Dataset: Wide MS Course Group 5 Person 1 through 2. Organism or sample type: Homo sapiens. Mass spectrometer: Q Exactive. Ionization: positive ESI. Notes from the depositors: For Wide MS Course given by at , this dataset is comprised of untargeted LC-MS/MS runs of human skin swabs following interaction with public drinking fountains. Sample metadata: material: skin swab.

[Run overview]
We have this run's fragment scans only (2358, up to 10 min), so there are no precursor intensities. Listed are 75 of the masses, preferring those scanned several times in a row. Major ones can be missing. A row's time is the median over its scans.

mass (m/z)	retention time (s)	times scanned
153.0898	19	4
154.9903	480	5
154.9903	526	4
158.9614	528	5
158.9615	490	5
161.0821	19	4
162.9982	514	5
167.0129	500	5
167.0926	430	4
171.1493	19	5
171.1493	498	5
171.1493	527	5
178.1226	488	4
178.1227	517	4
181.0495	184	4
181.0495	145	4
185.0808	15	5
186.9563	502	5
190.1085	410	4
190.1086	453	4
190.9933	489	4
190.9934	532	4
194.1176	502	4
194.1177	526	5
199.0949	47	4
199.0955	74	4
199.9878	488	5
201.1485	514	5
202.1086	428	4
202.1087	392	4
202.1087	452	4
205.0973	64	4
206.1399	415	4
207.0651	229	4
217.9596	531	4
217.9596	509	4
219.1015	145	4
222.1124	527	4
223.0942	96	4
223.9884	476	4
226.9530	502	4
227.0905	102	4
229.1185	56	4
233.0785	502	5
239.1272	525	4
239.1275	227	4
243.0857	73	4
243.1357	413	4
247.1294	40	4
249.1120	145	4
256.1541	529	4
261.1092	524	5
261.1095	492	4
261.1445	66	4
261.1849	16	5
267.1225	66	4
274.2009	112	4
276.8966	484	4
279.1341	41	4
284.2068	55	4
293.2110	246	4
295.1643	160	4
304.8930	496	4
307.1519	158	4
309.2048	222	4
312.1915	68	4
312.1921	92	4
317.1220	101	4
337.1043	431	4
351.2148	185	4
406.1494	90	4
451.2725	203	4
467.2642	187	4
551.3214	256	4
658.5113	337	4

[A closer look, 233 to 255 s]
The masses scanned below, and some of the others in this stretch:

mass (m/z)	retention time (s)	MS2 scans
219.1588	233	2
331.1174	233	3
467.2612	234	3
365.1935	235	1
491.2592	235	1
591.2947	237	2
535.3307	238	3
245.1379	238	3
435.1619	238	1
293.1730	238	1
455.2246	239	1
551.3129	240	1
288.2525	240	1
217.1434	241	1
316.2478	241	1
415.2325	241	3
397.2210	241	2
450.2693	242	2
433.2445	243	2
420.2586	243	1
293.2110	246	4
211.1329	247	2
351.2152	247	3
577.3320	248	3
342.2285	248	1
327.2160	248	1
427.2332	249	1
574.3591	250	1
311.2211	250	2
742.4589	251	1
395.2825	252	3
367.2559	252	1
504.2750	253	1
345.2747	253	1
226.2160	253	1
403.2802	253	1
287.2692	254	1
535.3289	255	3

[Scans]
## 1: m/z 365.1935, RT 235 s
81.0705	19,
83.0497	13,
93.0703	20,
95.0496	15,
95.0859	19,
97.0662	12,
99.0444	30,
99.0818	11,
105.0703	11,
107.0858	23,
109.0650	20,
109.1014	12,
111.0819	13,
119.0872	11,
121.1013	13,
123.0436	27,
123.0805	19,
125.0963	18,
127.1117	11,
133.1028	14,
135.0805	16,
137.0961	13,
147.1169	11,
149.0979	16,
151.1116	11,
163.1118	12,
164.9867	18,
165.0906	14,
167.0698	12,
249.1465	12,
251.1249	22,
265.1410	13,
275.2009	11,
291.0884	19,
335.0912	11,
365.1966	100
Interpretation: Best ion formula, uncertain: C20H29O6+.
Assigned peaks:
- 81.0705 = C6H9+
- 83.0497 = C5H7O+
- 93.0703 = C7H9+
- 95.0496 = C6H7O+
- 95.0859 = C7H11+
- 99.0444 = C5H7O2+
- 105.0703 = C8H9+
- 107.0858 = C8H11+
- 109.0650 = C7H9O+
- 109.1014 = C8H13+
- 121.1013 = C9H13+
- 123.0436 = C7H7O2+
- 127.1117 = C8H15O+
- 135.0805 = C9H11O+
- 137.0961 = C9H13O+
- 147.1169 = C11H15+
- 151.1116 = C10H15O+
- 163.1118 = C11H15O+
- 165.0906 = C10H13O2+
- 167.0698 = C9H11O3+ (C11H18O3 lost)
- 275.2009 = C18H27O2+ (C2H2O4 lost)
- 365.1966 = C20H29O6+ (precursor)

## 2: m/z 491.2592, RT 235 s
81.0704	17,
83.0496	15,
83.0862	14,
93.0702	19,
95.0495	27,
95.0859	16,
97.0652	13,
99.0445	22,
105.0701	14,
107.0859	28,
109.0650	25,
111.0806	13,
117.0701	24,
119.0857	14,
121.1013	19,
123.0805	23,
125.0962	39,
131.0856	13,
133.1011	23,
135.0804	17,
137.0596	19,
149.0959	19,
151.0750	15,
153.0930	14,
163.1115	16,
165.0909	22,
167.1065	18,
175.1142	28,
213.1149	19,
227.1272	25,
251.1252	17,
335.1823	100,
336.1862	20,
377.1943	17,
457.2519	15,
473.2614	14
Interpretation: Best ion formula, uncertain: C25H40NaO8+. This scan alone may not settle the call.
Assigned peaks:
- 81.0704 = C6H9+
- 83.0496 = C5H7O+
- 83.0862 = C6H11+
- 93.0702 = C7H9+
- 95.0495 = C6H7O+
- 95.0859 = C7H11+
- 97.0652 = C6H9O+
- 99.0445 = C5H7O2+
- 105.0701 = C8H9+
- 107.0859 = C8H11+
- 109.0650 = C7H9O+
- 111.0806 = C7H11O+
- 117.0701 = C9H9+
- 119.0857 = C9H11+
- 121.1013 = C9H13+
- 131.0856 = C10H11+
- 133.1011 = C10H13+
- 135.0804 = C9H11O+
- 137.0596 = C8H9O2+
- 149.0959 = C10H13O+
- 151.0750 = C9H11O2+
- 163.1115 = C11H15O+
- 165.0909 = C10H13O2+
- 167.1065 = C10H15O2+
- 227.1272 = C12H19O4+
- 251.1252 = C12H20NaO4+
- 335.1823 = C17H28NaO5+ (C8H12O3 lost)

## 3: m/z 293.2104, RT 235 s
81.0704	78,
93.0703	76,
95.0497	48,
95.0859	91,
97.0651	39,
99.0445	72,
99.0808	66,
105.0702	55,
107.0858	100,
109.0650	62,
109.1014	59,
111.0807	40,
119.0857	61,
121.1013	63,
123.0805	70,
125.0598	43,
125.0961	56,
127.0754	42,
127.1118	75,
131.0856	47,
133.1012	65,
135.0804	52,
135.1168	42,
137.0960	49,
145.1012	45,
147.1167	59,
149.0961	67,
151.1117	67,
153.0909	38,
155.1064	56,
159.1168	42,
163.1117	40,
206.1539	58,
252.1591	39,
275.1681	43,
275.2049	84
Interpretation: C18H29O3+; most likely C18H28O3 as [M+H]+. No structure assigned.
Assigned peaks:
- 81.0704 = C6H9+
- 93.0703 = C7H9+
- 95.0497 = C6H7O+ (C12H22O2 lost)
- 95.0859 = C7H11+ (C11H18O3 lost)
- 97.0651 = C6H9O+ (C12H20O2 lost)
- 99.0445 = C5H7O2+ (C13H22O lost)
- 99.0808 = C6H11O+ (C12H18O2 lost)
- 105.0702 = C8H9+ (C10H20O3 lost)
- 107.0858 = C8H11+ (C10H18O3 lost)
- 109.0650 = C7H9O+ (C11H20O2 lost)
- 109.1014 = C8H13+ (C10H16O3 lost)
- 111.0807 = C7H11O+ (C11H18O2 lost)
- 119.0857 = C9H11+ (C9H18O3 lost)
- 121.1013 = C9H13+ (C9H16O3 lost)
- 125.0598 = C7H9O2+ (C11H20O lost)
- 127.0754 = C7H11O2+ (C11H18O lost)
- 127.1118 = C8H15O+ (C10H14O2 lost)
- 131.0856 = C10H11+ (C8H18O3 lost)
- 133.1012 = C10H13+ (C8H16O3 lost)
- 135.0804 = C9H11O+ (C9H18O2 lost)
- 135.1168 = C10H15+ (C8H14O3 lost)
- 137.0960 = C9H13O+ (C9H16O2 lost)
- 145.1012 = C11H13+ (C7H16O3 lost)
- 147.1167 = C11H15+ (C7H14O3 lost)
- 149.0961 = C10H13O+ (C8H16O2 lost)
- 151.1117 = C10H15O+ (C8H14O2 lost)
- 153.0909 = C9H13O2+ (C9H16O lost)
- 155.1064 = C9H15O2+ (C9H14O lost)
- 159.1168 = C12H15+ (C6H14O3 lost)
- 163.1117 = C11H15O+ (C7H14O2 lost)

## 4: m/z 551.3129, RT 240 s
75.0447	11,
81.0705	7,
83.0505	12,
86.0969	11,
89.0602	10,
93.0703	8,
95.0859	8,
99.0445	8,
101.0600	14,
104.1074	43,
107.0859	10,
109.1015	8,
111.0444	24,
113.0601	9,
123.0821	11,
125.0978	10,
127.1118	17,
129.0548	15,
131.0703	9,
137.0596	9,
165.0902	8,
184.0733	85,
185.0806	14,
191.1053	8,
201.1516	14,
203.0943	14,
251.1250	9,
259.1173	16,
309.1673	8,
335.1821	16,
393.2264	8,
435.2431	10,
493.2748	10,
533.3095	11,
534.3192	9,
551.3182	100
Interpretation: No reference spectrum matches. Formula: undetermined. By mass alone: 129.0548 C6H9O3+, 127.1118 C8H15O+, 113.0601 C6H9O2+, 111.0444 C6H7O2+, 109.1015 C8H13+, 107.0859 C8H11+, 104.1074 C5H14NO+, 101.0600 C5H9O2+, 99.0445 C5H7O2+, 95.0859 C7H11+, 93.0703 C7H9+, 89.0602 C4H9O2+, 86.0969 C5H12N+, 81.0705 C6H9+, 75.0447 C3H7O2+. Often a marker: 104.1074 (choline); isomers are possible.

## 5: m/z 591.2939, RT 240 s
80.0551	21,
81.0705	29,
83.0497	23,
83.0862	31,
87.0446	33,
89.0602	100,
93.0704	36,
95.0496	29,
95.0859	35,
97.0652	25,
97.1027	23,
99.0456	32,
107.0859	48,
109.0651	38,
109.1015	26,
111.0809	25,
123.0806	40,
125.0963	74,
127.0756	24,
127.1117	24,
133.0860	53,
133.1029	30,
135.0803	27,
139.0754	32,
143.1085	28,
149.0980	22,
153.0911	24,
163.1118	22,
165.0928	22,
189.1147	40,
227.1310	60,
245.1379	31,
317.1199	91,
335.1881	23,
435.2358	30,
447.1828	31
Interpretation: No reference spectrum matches. Formula: undetermined. By mass alone: 127.0756 C7H11O2+, 111.0809 C7H11O+, 109.1015 C8H13+, 109.0651 C7H9O+, 107.0859 C8H11+, 97.0652 C6H9O+, 95.0859 C7H11+, 95.0496 C6H7O+, 93.0704 C7H9+, 89.0602 C4H9O2+, 87.0446 C4H7O2+, 83.0862 C6H11+, 83.0497 C5H7O+, 81.0705 C6H9+. Often a marker: 89.0602 (polyethylene glycol unit); isomers are possible.

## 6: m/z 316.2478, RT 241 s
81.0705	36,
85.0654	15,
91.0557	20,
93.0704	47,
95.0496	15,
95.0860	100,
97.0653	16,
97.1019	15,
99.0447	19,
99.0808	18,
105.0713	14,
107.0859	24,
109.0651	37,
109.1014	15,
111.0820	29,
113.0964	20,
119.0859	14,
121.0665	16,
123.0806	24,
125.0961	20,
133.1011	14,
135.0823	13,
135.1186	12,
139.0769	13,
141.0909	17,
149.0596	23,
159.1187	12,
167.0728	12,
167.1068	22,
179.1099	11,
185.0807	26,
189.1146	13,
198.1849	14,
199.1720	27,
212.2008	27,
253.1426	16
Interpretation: Best ion formula, uncertain: C17H34NO4+.
Assigned peaks:
- 81.0705 = C6H9+
- 85.0654 = C5H9O+
- 93.0704 = C7H9+
- 95.0496 = C6H7O+
- 95.0860 = C7H11+
- 97.0653 = C6H9O+
- 97.1019 = C7H13+
- 99.0447 = C5H7O2+
- 99.0808 = C6H11O+
- 107.0859 = C8H11+
- 109.0651 = C7H9O+
- 109.1014 = C8H13+
- 113.0964 = C7H13O+
- 119.0859 = C9H11+
- 133.1011 = C10H13+
- 141.0909 = C8H13O2+ (C9H21NO2 lost)
- 149.0596 = C9H9O2+
- 167.1068 = C10H15O2+
- 198.1849 = C12H24NO+ (C5H10O3 lost)
- 212.2008 = C13H26NO+ (C4H8O3 lost)

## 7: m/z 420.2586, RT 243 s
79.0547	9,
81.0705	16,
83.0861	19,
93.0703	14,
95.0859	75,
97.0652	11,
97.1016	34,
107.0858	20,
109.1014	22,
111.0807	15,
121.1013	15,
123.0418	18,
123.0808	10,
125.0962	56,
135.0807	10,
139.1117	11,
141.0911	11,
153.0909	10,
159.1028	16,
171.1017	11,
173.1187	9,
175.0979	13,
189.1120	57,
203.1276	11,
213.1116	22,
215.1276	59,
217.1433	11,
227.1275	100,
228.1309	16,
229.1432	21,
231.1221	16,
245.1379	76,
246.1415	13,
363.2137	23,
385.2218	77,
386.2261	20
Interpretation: Best ion formula, uncertain: C20H38NO8+.
Assigned peaks:
- 79.0547 = C6H7+
- 81.0705 = C6H9+
- 83.0861 = C6H11+
- 93.0703 = C7H9+
- 95.0859 = C7H11+
- 97.0652 = C6H9O+
- 97.1016 = C7H13+
- 107.0858 = C8H11+
- 109.1014 = C8H13+
- 111.0807 = C7H11O+
- 121.1013 = C9H13+
- 135.0807 = C9H11O+
- 139.1117 = C9H15O+
- 141.0911 = C8H13O2+
- 153.0909 = C9H13O2+
- 171.1017 = C9H15O3+
- 189.1120 = C9H17O4+
- 203.1276 = C10H19O4+
- 213.1116 = C11H17O4+
- 215.1276 = C11H19O4+
- 217.1433 = C11H21O4+
- 227.1275 = C12H19O4+ (C8H19NO4 lost)
- 229.1432 = C12H21O4+ (C8H17NO4 lost)
- 231.1221 = C11H19O5+ (C9H19NO3 lost)
- 245.1379 = C12H21O5+ (C8H17NO3 lost)
- 385.2218 = C20H33O7+ (H2O + NH3 lost)

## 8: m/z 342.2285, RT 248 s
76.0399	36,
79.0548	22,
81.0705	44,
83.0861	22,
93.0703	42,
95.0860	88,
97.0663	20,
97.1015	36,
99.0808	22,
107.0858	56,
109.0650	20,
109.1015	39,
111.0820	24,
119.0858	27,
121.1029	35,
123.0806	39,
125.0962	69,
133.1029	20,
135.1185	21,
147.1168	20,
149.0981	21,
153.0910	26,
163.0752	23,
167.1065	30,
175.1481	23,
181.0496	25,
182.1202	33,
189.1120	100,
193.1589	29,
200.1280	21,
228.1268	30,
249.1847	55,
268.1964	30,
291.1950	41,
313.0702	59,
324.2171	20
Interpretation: A weak lead: FA 16:2;O2 amide of glycine, C18H31NO5, [M+H]+.
Assigned peaks:
- 76.0399 = C2H6NO2+
- 79.0548 = C6H7+
- 81.0705 = C6H9+
- 83.0861 = C6H11+
- 93.0703 = C7H9+
- 95.0860 = C7H11+
- 97.1015 = C7H13+
- 99.0808 = C6H11O+
- 107.0858 = C8H11+
- 109.0650 = C7H9O+
- 109.1015 = C8H13+
- 119.0858 = C9H11+
- 147.1168 = C11H15+ (C7H17NO5 lost)
- 153.0910 = C9H13O2+ (C9H19NO3 lost)
- 163.0752 = C10H11O2+
- 167.1065 = C10H15O2+ (C8H17NO3 lost)
- 175.1481 = C13H19+ (C5H13NO5 lost)
- 181.0496 = C9H9O4+
- 189.1120 = C9H17O4+ (C9H15NO lost)
- 193.1589 = C13H21O+ (C5H11NO4 lost)
- 200.1280 = C10H18NO3+ (C8H14O2 lost)
- 249.1847 = C16H25O2+ (C2H7NO3 lost)
- 324.2171 = C18H30NO4+ (H2O lost)

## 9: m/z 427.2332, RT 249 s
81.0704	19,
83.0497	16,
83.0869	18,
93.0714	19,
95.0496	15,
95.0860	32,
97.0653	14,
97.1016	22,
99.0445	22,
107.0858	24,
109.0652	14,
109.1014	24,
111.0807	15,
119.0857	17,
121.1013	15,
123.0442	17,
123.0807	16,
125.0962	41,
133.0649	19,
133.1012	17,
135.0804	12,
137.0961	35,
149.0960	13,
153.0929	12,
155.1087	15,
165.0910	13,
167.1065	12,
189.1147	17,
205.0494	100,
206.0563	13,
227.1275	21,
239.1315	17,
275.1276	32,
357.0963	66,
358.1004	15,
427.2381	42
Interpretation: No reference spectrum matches. Formula: undetermined. By mass alone: 133.1012 C10H13+, 123.0442 C7H7O2+, 121.1013 C9H13+, 119.0857 C9H11+, 111.0807 C7H11O+, 109.1014 C8H13+, 109.0652 C7H9O+, 107.0858 C8H11+, 99.0445 C5H7O2+, 97.1016 C7H13+, 97.0653 C6H9O+, 95.0860 C7H11+, 95.0496 C6H7O+, 83.0497 C5H7O+, 81.0704 C6H9+.

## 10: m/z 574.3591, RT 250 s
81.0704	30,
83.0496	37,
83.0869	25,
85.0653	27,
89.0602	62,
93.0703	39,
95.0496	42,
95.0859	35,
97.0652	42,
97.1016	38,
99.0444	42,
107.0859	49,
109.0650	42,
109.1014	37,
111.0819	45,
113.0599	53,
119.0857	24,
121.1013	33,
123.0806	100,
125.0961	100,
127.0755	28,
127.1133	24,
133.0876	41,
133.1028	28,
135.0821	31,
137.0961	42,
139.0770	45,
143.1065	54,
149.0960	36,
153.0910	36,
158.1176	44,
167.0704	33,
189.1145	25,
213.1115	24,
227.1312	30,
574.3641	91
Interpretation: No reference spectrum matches. Ranked ion formulas (unconfirmed): C29H52NO10+, score 0.86. If right, neutral C29H51NO10, [M+H]+. Assuming C29H52NO10+: assigned ions: 213.1115 C11H17O4+, 167.0704 C9H11O3+, 158.1176 C8H16NO2+, 153.0910 C9H13O2+, 149.0960 C10H13O+, 143.1065 C8H15O2+, 137.0961 C9H13O+, 127.0755 C7H11O2+, 121.1013 C9H13+, 119.0857 C9H11+, 113.0599 C6H9O2+, 109.1014 C8H13+, 109.0650 C7H9O+, 107.0859 C8H11+, 99.0444 C5H7O2+, 97.1016 C7H13+, 97.0652 C6H9O+, 95.0859 C7H11+, 95.0496 C6H7O+, 93.0703 C7H9+, 89.0602 C4H9O2+, 85.0653 C5H9O+, 83.0496 C5H7O+, 81.0704 C6H9+.

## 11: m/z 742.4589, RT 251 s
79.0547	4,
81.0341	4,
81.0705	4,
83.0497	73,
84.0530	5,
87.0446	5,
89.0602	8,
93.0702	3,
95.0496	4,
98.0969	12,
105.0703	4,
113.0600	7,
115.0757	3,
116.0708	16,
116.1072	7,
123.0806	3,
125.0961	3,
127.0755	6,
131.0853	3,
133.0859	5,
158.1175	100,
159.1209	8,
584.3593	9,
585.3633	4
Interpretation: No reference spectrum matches. Formula: undetermined. By mass alone: 127.0755 C7H11O2+, 116.1072 C6H14NO+, 116.0708 C5H10NO2+, 113.0600 C6H9O2+, 98.0969 C6H12N+, 89.0602 C4H9O2+, 87.0446 C4H7O2+, 83.0497 C5H7O+.

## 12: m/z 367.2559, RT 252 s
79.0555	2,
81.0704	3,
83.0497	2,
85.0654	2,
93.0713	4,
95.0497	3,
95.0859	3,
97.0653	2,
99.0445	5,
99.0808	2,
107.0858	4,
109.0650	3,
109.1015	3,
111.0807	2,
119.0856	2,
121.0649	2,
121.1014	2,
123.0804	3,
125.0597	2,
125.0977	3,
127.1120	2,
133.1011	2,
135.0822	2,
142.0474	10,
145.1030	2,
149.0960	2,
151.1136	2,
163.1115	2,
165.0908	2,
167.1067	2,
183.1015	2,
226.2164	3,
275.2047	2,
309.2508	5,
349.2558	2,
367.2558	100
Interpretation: C18H36N2NaO4+; most likely C18H36N2O4 as [M+Na]+. No structure assigned.
Assigned peaks:
- 81.0704 = C6H9+
- 83.0497 = C5H7O+
- 85.0654 = C5H9O+
- 95.0497 = C6H7O+
- 95.0859 = C7H11+
- 97.0653 = C6H9O+
- 99.0445 = C5H7O2+
- 99.0808 = C6H11O+
- 107.0858 = C8H11+
- 109.0650 = C7H9O+
- 109.1015 = C8H13+
- 111.0807 = C7H11O+
- 119.0856 = C9H11+
- 121.0649 = C8H9O+
- 121.1014 = C9H13+
- 125.0597 = C7H9O2+
- 127.1120 = C8H15O+
- 133.1011 = C10H13+
- 142.0474 = C4H9NNaO3+
- 149.0960 = C10H13O+
- 163.1115 = C11H15O+
- 165.0908 = C10H13O2+
- 167.1067 = C10H15O2+
- 183.1015 = C10H15O3+
- 226.2164 = C14H28NO+ (C4H8NNaO3 lost)
- 309.2508 = C16H34N2NaO2+ (C2H2O2 lost)
- 367.2558 = C18H36N2NaO4+ (precursor)
Chance of each structure for C18H36N2O4 [M+Na]+:
- 45% CCCCCCCCCCCC(=O)NCCN(CCO)CC(=O)O
- 55% none of these

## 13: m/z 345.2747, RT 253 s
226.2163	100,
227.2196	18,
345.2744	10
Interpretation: Appears at about the same time as scan 12, and together they fit one molecule, C18H36N2O4, as [M+Na]+ there and [M+H]+ here. Likely CCCCCCCCCCCC(=O)NCCN(CCO)CC(=O)O or a close isomer (C18H36N2O4, [M+H]+). Class: Carboxylic acids and derivatives.
Assigned peaks:
- 226.2163 = C14H28NO+ (C4H9NO3 lost)
- 345.2744 = C18H37N2O4+ (precursor)

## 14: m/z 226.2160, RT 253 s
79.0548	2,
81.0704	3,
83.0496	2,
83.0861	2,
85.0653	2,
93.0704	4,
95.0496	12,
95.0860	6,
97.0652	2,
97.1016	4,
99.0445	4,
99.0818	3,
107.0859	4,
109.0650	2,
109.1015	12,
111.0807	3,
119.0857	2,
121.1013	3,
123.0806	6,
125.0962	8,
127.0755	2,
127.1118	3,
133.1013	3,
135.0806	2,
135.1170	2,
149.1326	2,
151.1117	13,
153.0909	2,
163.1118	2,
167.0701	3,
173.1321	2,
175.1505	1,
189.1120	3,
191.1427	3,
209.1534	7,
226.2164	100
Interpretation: Best ion formula, uncertain: C14H28NO+. This scan alone may not settle the call.
Assigned peaks:
- 79.0548 = C6H7+
- 81.0704 = C6H9+ (C8H19NO lost)
- 83.0496 = C5H7O+ (C9H21N lost)
- 83.0861 = C6H11+ (C8H17NO lost)
- 85.0653 = C5H9O+ (C9H19N lost)
- 93.0704 = C7H9+
- 95.0496 = C6H7O+
- 95.0860 = C7H11+ (C7H17NO lost)
- 97.0652 = C6H9O+ (C8H19N lost)
- 97.1016 = C7H13+ (C7H15NO lost)
- 107.0859 = C8H11+
- 109.0650 = C7H9O+
- 109.1015 = C8H13+ (C6H15NO lost)
- 111.0807 = C7H11O+ (C7H17N lost)
- 119.0857 = C9H11+
- 121.1013 = C9H13+
- 127.1118 = C8H15O+ (C6H13N lost)
- 149.1326 = C11H17+
- 226.2164 = C14H28NO+ (precursor)

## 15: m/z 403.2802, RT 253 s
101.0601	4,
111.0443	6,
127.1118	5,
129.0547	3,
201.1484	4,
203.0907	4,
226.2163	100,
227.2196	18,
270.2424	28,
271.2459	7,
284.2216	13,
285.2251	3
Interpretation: Best ion formula, uncertain: C20H39N2O6+.
Assigned peaks:
- 101.0601 = C5H9O2+
- 111.0443 = C6H7O2+
- 127.1118 = C8H15O+
- 201.1484 = C11H21O3+
- 226.2163 = C14H28NO+ (C6H11NO5 lost)
- 270.2424 = C16H32NO2+ (C4H7NO4 lost)
- 284.2216 = C16H30NO3+ (C4H9NO3 lost)
Chance of each structure for C20H38N2O6 [M+H]+:
- 28% CCCCCCCCCCCC(=O)N(CCO)CCN(CC(=O)O)CC(=O)O
- 10% CCCCCCCCCCCC(=O)NCCN(CCOCC(=O)O)CC(=O)O
- 62% none of these

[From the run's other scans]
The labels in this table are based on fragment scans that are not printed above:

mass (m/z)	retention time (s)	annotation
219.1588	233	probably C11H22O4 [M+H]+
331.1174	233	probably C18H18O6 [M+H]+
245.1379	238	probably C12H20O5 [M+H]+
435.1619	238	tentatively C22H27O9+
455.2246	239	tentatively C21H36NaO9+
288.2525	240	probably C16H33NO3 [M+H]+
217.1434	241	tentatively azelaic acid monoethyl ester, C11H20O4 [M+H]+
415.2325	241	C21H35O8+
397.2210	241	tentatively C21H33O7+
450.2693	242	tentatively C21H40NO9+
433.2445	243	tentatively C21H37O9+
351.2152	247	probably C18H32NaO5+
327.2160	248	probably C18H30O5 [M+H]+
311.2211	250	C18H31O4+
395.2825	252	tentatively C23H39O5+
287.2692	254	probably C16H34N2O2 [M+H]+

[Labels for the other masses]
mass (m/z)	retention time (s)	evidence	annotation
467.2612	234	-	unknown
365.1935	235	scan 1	tentatively C20H29O6+
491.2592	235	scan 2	tentatively C25H40NaO8+
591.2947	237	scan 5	unknown
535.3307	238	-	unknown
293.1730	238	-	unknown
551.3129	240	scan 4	unknown
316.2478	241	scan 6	tentatively C17H34NO4+
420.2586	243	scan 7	tentatively C20H38NO8+
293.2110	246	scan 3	probably C18H28O3 [M+H]+
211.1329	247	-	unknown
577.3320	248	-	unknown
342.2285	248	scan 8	tentatively FA 16:2;O2 amide of glycine, C18H31NO5 [M+H]+
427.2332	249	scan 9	unknown
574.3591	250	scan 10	unknown
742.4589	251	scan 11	unknown
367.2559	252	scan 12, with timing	probably [M+Na]+ of the molecule that gives 345.2747 (likely CCCCCCCCCCCC(=O)NCCN(CCO)CC(=O)O or an isomer), usually a lab contaminant
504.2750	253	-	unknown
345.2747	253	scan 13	likely CCCCCCCCCCCC(=O)NCCN(CCO)CC(=O)O or an isomer, C18H36N2O4 [M+H]+, usually a lab contaminant
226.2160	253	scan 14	tentatively C14H28NO+
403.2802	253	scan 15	tentatively C20H39N2O6+
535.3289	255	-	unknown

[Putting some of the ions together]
- At 253 s, 2 masses probably come from one molecule, likely CCCCCCCCCCCC(=O)NCCN(CCO)CC(=O)O or an isomer (C18H36N2O4), usually a lab contaminant: 345.2747 [M+H]+ and 367.2559 [M+Na]+.